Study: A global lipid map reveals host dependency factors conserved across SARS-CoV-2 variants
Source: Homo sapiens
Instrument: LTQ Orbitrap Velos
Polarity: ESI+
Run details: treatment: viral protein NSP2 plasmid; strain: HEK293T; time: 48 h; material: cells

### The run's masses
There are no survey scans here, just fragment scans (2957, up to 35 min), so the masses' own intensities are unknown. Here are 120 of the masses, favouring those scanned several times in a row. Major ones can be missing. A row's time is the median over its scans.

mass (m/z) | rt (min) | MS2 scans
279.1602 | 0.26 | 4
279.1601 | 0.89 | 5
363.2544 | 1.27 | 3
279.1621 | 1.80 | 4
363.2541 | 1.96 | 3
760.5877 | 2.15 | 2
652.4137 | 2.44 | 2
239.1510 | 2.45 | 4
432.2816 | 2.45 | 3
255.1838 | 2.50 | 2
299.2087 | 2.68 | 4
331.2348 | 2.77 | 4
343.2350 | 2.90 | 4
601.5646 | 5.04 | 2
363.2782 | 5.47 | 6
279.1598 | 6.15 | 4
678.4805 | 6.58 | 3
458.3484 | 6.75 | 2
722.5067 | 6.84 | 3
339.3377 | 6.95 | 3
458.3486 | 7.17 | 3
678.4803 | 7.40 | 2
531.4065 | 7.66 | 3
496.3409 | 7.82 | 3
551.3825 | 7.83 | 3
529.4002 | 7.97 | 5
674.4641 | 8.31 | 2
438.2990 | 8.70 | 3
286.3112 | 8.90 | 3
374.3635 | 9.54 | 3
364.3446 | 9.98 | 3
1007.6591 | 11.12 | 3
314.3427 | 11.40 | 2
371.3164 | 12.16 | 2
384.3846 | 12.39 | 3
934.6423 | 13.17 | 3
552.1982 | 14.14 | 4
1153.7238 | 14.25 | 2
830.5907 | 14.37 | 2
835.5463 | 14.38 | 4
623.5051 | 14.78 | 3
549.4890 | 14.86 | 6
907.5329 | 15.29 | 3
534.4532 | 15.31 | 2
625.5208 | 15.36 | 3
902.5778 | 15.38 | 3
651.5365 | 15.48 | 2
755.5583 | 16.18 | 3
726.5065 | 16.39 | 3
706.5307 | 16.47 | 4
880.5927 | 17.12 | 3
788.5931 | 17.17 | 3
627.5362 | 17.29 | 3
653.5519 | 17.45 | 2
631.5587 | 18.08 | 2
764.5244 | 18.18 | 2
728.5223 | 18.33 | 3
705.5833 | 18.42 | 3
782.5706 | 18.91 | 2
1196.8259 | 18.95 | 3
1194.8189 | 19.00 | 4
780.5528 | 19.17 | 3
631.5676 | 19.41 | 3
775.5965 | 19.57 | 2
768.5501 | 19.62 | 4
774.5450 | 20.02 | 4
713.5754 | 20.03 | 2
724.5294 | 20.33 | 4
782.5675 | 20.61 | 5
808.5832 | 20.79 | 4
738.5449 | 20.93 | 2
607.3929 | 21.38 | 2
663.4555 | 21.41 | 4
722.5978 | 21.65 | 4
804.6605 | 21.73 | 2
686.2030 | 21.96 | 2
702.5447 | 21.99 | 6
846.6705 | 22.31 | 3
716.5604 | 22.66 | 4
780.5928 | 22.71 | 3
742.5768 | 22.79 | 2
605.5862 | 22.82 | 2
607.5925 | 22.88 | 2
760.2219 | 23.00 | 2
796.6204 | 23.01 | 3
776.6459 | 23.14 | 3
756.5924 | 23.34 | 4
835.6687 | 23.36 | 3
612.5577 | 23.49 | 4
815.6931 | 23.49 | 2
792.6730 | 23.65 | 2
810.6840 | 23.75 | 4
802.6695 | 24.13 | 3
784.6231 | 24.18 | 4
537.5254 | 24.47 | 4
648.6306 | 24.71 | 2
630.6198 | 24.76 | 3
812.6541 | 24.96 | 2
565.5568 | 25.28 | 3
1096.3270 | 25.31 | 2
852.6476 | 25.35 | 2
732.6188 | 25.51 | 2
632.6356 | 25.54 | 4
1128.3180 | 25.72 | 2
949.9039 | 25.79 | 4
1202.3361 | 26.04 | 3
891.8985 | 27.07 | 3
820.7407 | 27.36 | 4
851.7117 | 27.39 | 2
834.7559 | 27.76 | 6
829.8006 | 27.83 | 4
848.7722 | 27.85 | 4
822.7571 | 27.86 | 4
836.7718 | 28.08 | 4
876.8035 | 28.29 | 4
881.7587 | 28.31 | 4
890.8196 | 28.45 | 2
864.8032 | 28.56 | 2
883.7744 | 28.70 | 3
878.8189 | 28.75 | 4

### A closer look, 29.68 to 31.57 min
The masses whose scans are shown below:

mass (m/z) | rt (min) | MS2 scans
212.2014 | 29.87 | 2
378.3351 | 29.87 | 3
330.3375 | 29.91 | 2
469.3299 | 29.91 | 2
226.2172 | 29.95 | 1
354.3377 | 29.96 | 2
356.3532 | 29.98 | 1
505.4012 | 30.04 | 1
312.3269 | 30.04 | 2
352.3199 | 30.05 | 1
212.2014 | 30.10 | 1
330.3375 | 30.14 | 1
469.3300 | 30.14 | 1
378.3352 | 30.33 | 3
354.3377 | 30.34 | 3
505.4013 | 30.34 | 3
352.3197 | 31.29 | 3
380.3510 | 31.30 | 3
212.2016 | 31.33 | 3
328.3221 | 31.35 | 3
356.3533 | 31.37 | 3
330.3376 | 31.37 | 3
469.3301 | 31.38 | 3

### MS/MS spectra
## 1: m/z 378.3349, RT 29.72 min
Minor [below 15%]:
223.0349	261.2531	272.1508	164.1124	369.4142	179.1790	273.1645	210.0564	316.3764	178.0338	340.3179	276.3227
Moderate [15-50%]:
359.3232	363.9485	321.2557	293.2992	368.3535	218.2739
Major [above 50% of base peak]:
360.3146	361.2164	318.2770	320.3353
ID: The ion is C22H45NNaO2+. Another ion of the same compound would help confirm this. Much of the strong signal is not assigned to this ion.

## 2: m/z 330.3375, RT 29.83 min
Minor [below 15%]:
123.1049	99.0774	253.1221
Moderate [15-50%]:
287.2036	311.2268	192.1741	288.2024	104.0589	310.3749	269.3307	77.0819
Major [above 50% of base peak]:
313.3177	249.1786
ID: Best ion formula, uncertain: C20H44NO2+. This scan alone may not settle the call. Much of the strong signal is not assigned to this ion.

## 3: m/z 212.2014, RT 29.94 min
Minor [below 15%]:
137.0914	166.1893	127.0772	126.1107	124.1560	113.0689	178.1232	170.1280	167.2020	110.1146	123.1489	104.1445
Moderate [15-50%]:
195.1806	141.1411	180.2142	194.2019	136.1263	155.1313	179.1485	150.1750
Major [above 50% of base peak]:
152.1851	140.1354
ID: The ion is C13H26NO+. This scan alone may not settle the call. Much of the strong signal is not assigned to this ion.

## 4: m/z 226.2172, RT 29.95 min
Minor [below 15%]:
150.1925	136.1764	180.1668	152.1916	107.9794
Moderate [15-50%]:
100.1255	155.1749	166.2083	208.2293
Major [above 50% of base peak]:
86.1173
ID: Best ion formula, uncertain: C14H28NO+. This scan alone may not settle the call. Much of the strong signal is not assigned to this ion.

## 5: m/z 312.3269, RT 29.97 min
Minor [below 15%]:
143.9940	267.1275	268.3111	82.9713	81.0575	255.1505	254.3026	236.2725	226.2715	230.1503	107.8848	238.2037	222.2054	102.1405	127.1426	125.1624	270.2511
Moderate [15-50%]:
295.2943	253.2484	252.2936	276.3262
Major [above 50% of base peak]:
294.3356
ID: The ion is C20H42NO+. This scan alone may not settle the call. Much of the strong signal is not assigned to this ion.

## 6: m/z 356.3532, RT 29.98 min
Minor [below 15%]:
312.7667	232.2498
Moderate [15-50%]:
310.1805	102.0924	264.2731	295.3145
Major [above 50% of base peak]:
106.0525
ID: Ion C22H46NO2+, likely [M+H]+ of C22H45NO2; structure open. Much of the strong signal is not assigned to this ion.

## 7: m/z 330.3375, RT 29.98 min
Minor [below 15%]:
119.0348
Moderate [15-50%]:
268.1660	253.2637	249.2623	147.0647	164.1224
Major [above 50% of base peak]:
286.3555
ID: Best ion formula, uncertain: C20H44NO2+. Much of the strong signal is not assigned to this ion.

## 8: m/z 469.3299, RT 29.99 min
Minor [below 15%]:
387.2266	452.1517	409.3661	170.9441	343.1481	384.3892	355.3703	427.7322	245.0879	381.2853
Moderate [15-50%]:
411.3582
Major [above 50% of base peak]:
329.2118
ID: Best ion formula, uncertain: C28H46NaO4+. This scan alone may not settle the call.

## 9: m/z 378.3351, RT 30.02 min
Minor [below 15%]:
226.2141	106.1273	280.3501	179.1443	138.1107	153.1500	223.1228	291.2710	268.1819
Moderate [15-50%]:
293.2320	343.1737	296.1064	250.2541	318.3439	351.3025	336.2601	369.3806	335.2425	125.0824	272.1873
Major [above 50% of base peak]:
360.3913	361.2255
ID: The ion is C22H45NNaO2+. Another ion of the same compound would help confirm this. Much of the strong signal is not assigned to this ion.

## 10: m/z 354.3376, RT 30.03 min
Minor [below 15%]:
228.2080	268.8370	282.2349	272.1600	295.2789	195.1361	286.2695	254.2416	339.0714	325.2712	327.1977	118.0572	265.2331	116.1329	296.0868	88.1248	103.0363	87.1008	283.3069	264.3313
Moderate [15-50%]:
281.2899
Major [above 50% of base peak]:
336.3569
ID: Best ion formula, uncertain: C22H44NO2+. This scan alone may not settle the call. Much of the strong signal is not assigned to this ion.

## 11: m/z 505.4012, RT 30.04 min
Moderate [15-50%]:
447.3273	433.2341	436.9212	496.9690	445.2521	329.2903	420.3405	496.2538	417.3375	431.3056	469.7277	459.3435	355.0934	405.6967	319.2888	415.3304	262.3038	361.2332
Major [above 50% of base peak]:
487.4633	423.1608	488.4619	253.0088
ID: Best ion formula, uncertain: C30H53N2O4+. This scan alone may not settle the call. Much of the strong signal is not assigned to this ion.

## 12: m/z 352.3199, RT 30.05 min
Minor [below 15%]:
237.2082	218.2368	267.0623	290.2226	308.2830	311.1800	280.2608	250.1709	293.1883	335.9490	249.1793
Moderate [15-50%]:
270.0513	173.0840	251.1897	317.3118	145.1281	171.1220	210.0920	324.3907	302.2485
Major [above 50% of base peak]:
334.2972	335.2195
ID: Best ion formula, uncertain: C20H43NNaO2+. Another ion of the same compound would help confirm this. Much of the strong signal is not assigned to this ion.

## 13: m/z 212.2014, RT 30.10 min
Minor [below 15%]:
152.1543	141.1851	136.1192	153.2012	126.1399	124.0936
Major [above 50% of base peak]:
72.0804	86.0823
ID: Best ion formula, uncertain: C13H26NO+.

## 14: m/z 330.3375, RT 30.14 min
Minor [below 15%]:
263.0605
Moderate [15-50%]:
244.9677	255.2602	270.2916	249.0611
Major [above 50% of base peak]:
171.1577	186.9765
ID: Ion C20H44NO2+, likely [M+NH4]+ of C20H40O2; structure open. Much of the strong signal is not assigned to this ion.

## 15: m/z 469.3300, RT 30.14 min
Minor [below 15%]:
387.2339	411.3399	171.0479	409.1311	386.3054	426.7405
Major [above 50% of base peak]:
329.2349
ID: Best ion formula, uncertain: C28H46NaO4+. This scan alone may not settle the call. Much of the strong signal is not assigned to this ion.

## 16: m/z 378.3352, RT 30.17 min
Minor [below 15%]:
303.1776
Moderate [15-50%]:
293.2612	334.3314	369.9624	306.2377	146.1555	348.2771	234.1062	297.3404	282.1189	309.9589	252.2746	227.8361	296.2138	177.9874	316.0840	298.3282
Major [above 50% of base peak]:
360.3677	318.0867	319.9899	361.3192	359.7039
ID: Best ion formula, uncertain: C22H45NNaO2+. Another ion of the same compound would help confirm this. Much of the strong signal is not assigned to this ion.

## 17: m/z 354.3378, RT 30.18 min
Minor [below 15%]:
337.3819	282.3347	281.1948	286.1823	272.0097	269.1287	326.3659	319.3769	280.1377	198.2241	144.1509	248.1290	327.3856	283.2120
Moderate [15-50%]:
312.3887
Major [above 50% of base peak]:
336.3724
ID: Best ion formula, uncertain: C22H44NO2+. This scan alone may not settle the call. Much of the strong signal is not assigned to this ion.

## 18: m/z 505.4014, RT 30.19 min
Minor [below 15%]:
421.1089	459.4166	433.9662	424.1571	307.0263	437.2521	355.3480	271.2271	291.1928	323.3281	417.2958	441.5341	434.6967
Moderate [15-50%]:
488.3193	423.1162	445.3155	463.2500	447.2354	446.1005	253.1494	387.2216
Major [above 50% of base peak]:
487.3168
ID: Best ion formula, uncertain: C30H53N2O4+. This scan alone may not settle the call. Much of the strong signal is not assigned to this ion.

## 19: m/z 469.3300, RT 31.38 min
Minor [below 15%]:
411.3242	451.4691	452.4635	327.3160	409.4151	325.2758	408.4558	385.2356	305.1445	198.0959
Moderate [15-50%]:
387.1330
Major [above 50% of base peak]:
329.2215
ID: Best ion formula, uncertain: C28H46NaO4+. This scan alone may not settle the call. Much of the strong signal is not assigned to this ion.

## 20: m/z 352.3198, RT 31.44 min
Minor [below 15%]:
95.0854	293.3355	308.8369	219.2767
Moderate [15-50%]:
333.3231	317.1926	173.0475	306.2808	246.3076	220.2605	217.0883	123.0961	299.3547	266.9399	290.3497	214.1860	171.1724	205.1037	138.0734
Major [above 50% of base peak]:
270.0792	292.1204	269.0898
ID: Best ion formula, uncertain: C20H43NNaO2+. Another ion of the same compound would help confirm this. Much of the strong signal is not assigned to this ion.

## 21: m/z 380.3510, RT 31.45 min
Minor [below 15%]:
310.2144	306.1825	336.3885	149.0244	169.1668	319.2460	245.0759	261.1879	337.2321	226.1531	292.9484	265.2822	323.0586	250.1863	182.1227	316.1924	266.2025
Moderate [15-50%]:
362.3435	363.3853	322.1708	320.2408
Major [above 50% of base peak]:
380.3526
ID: Best ion formula, uncertain: C22H47NNaO2+. Another ion of the same compound would help confirm this.

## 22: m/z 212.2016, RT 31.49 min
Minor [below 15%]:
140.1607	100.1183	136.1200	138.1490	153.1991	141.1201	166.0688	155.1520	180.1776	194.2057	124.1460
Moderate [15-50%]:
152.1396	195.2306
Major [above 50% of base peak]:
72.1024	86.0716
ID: Best ion formula, uncertain: C13H26NO+. This scan alone may not settle the call. Much of the strong signal is not assigned to this ion.

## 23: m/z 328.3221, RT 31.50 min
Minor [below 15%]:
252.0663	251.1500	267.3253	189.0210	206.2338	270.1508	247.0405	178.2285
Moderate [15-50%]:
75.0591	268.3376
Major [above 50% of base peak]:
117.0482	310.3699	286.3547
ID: Best ion formula, uncertain: C20H42NO2+. Much of the strong signal is not assigned to this ion.

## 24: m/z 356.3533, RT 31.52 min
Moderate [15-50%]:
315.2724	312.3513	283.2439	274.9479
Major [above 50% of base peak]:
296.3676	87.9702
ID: Best ion formula, uncertain: C22H46NO2+.

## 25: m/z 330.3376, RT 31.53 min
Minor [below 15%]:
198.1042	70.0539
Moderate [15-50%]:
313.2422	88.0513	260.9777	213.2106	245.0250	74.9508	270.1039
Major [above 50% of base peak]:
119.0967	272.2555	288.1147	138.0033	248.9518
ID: Best ion formula, uncertain: C20H44NO2+. This scan alone may not settle the call. Much of the strong signal is not assigned to this ion.

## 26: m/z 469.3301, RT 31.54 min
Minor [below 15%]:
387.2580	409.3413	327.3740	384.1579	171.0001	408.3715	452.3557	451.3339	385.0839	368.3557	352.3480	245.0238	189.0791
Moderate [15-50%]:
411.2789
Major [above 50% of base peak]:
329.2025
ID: Best ion formula, uncertain: C28H46NaO4+. This scan alone may not settle the call. Much of the strong signal is not assigned to this ion.

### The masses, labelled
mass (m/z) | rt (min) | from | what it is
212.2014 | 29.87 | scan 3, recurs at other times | probably C13H26NO+ (the spectrum may be mixed) (perhaps background, or a peak's tail)
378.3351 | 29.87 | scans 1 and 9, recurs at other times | probably C22H45NNaO2+ (the spectrum may be mixed) (perhaps background, or a peak's tail)
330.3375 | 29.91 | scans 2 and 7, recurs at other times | tentatively C20H44NO2+ (the spectrum may be mixed) (perhaps background, or a peak's tail)
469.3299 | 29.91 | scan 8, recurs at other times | tentatively C28H46NaO4+ (perhaps background, or a peak's tail)
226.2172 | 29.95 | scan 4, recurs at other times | tentatively C14H28NO+ (the spectrum may be mixed) (perhaps background, or a peak's tail)
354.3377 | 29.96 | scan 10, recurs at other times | tentatively C22H44NO2+ (the spectrum may be mixed) (perhaps background, or a peak's tail)
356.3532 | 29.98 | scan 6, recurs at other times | probably C22H45NO2 [M+H]+ (the spectrum may be mixed) (perhaps background, or a peak's tail)
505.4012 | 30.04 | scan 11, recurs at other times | tentatively C30H53N2O4+ (the spectrum may be mixed) (perhaps background, or a peak's tail)
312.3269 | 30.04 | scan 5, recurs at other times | probably C20H42NO+ (the spectrum may be mixed) (perhaps background, or a peak's tail)
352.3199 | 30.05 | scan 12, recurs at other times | tentatively C20H43NNaO2+ (the spectrum may be mixed) (perhaps background, or a peak's tail)
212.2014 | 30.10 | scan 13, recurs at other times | tentatively C13H26NO+ (perhaps background, or a peak's tail)
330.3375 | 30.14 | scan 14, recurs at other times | probably C20H40O2 [M+NH4]+ (the spectrum may be mixed) (perhaps background, or a peak's tail)
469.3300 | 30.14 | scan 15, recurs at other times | tentatively C28H46NaO4+ (the spectrum may be mixed) (perhaps background, or a peak's tail)
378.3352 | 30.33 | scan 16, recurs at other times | tentatively C22H45NNaO2+ (the spectrum may be mixed) (perhaps background, or a peak's tail)
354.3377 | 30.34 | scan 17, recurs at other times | tentatively C22H44NO2+ (the spectrum may be mixed) (perhaps background, or a peak's tail)
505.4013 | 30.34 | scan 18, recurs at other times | tentatively C30H53N2O4+ (the spectrum may be mixed) (perhaps background, or a peak's tail)
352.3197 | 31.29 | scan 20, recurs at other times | tentatively C20H43NNaO2+ (the spectrum may be mixed) (perhaps background, or a peak's tail)
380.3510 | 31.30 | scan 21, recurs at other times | tentatively C22H47NNaO2+ (perhaps background, or a peak's tail)
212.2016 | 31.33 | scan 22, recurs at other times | tentatively C13H26NO+ (the spectrum may be mixed) (perhaps background, or a peak's tail)
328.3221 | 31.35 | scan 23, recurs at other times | tentatively C20H42NO2+ (the spectrum may be mixed) (perhaps background, or a peak's tail)
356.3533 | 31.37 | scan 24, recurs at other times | tentatively C22H46NO2+ (perhaps background, or a peak's tail)
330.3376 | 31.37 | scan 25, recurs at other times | tentatively C20H44NO2+ (the spectrum may be mixed) (perhaps background, or a peak's tail)
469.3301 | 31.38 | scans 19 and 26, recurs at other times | tentatively C28H46NaO4+ (the spectrum may be mixed) (perhaps background, or a peak's tail)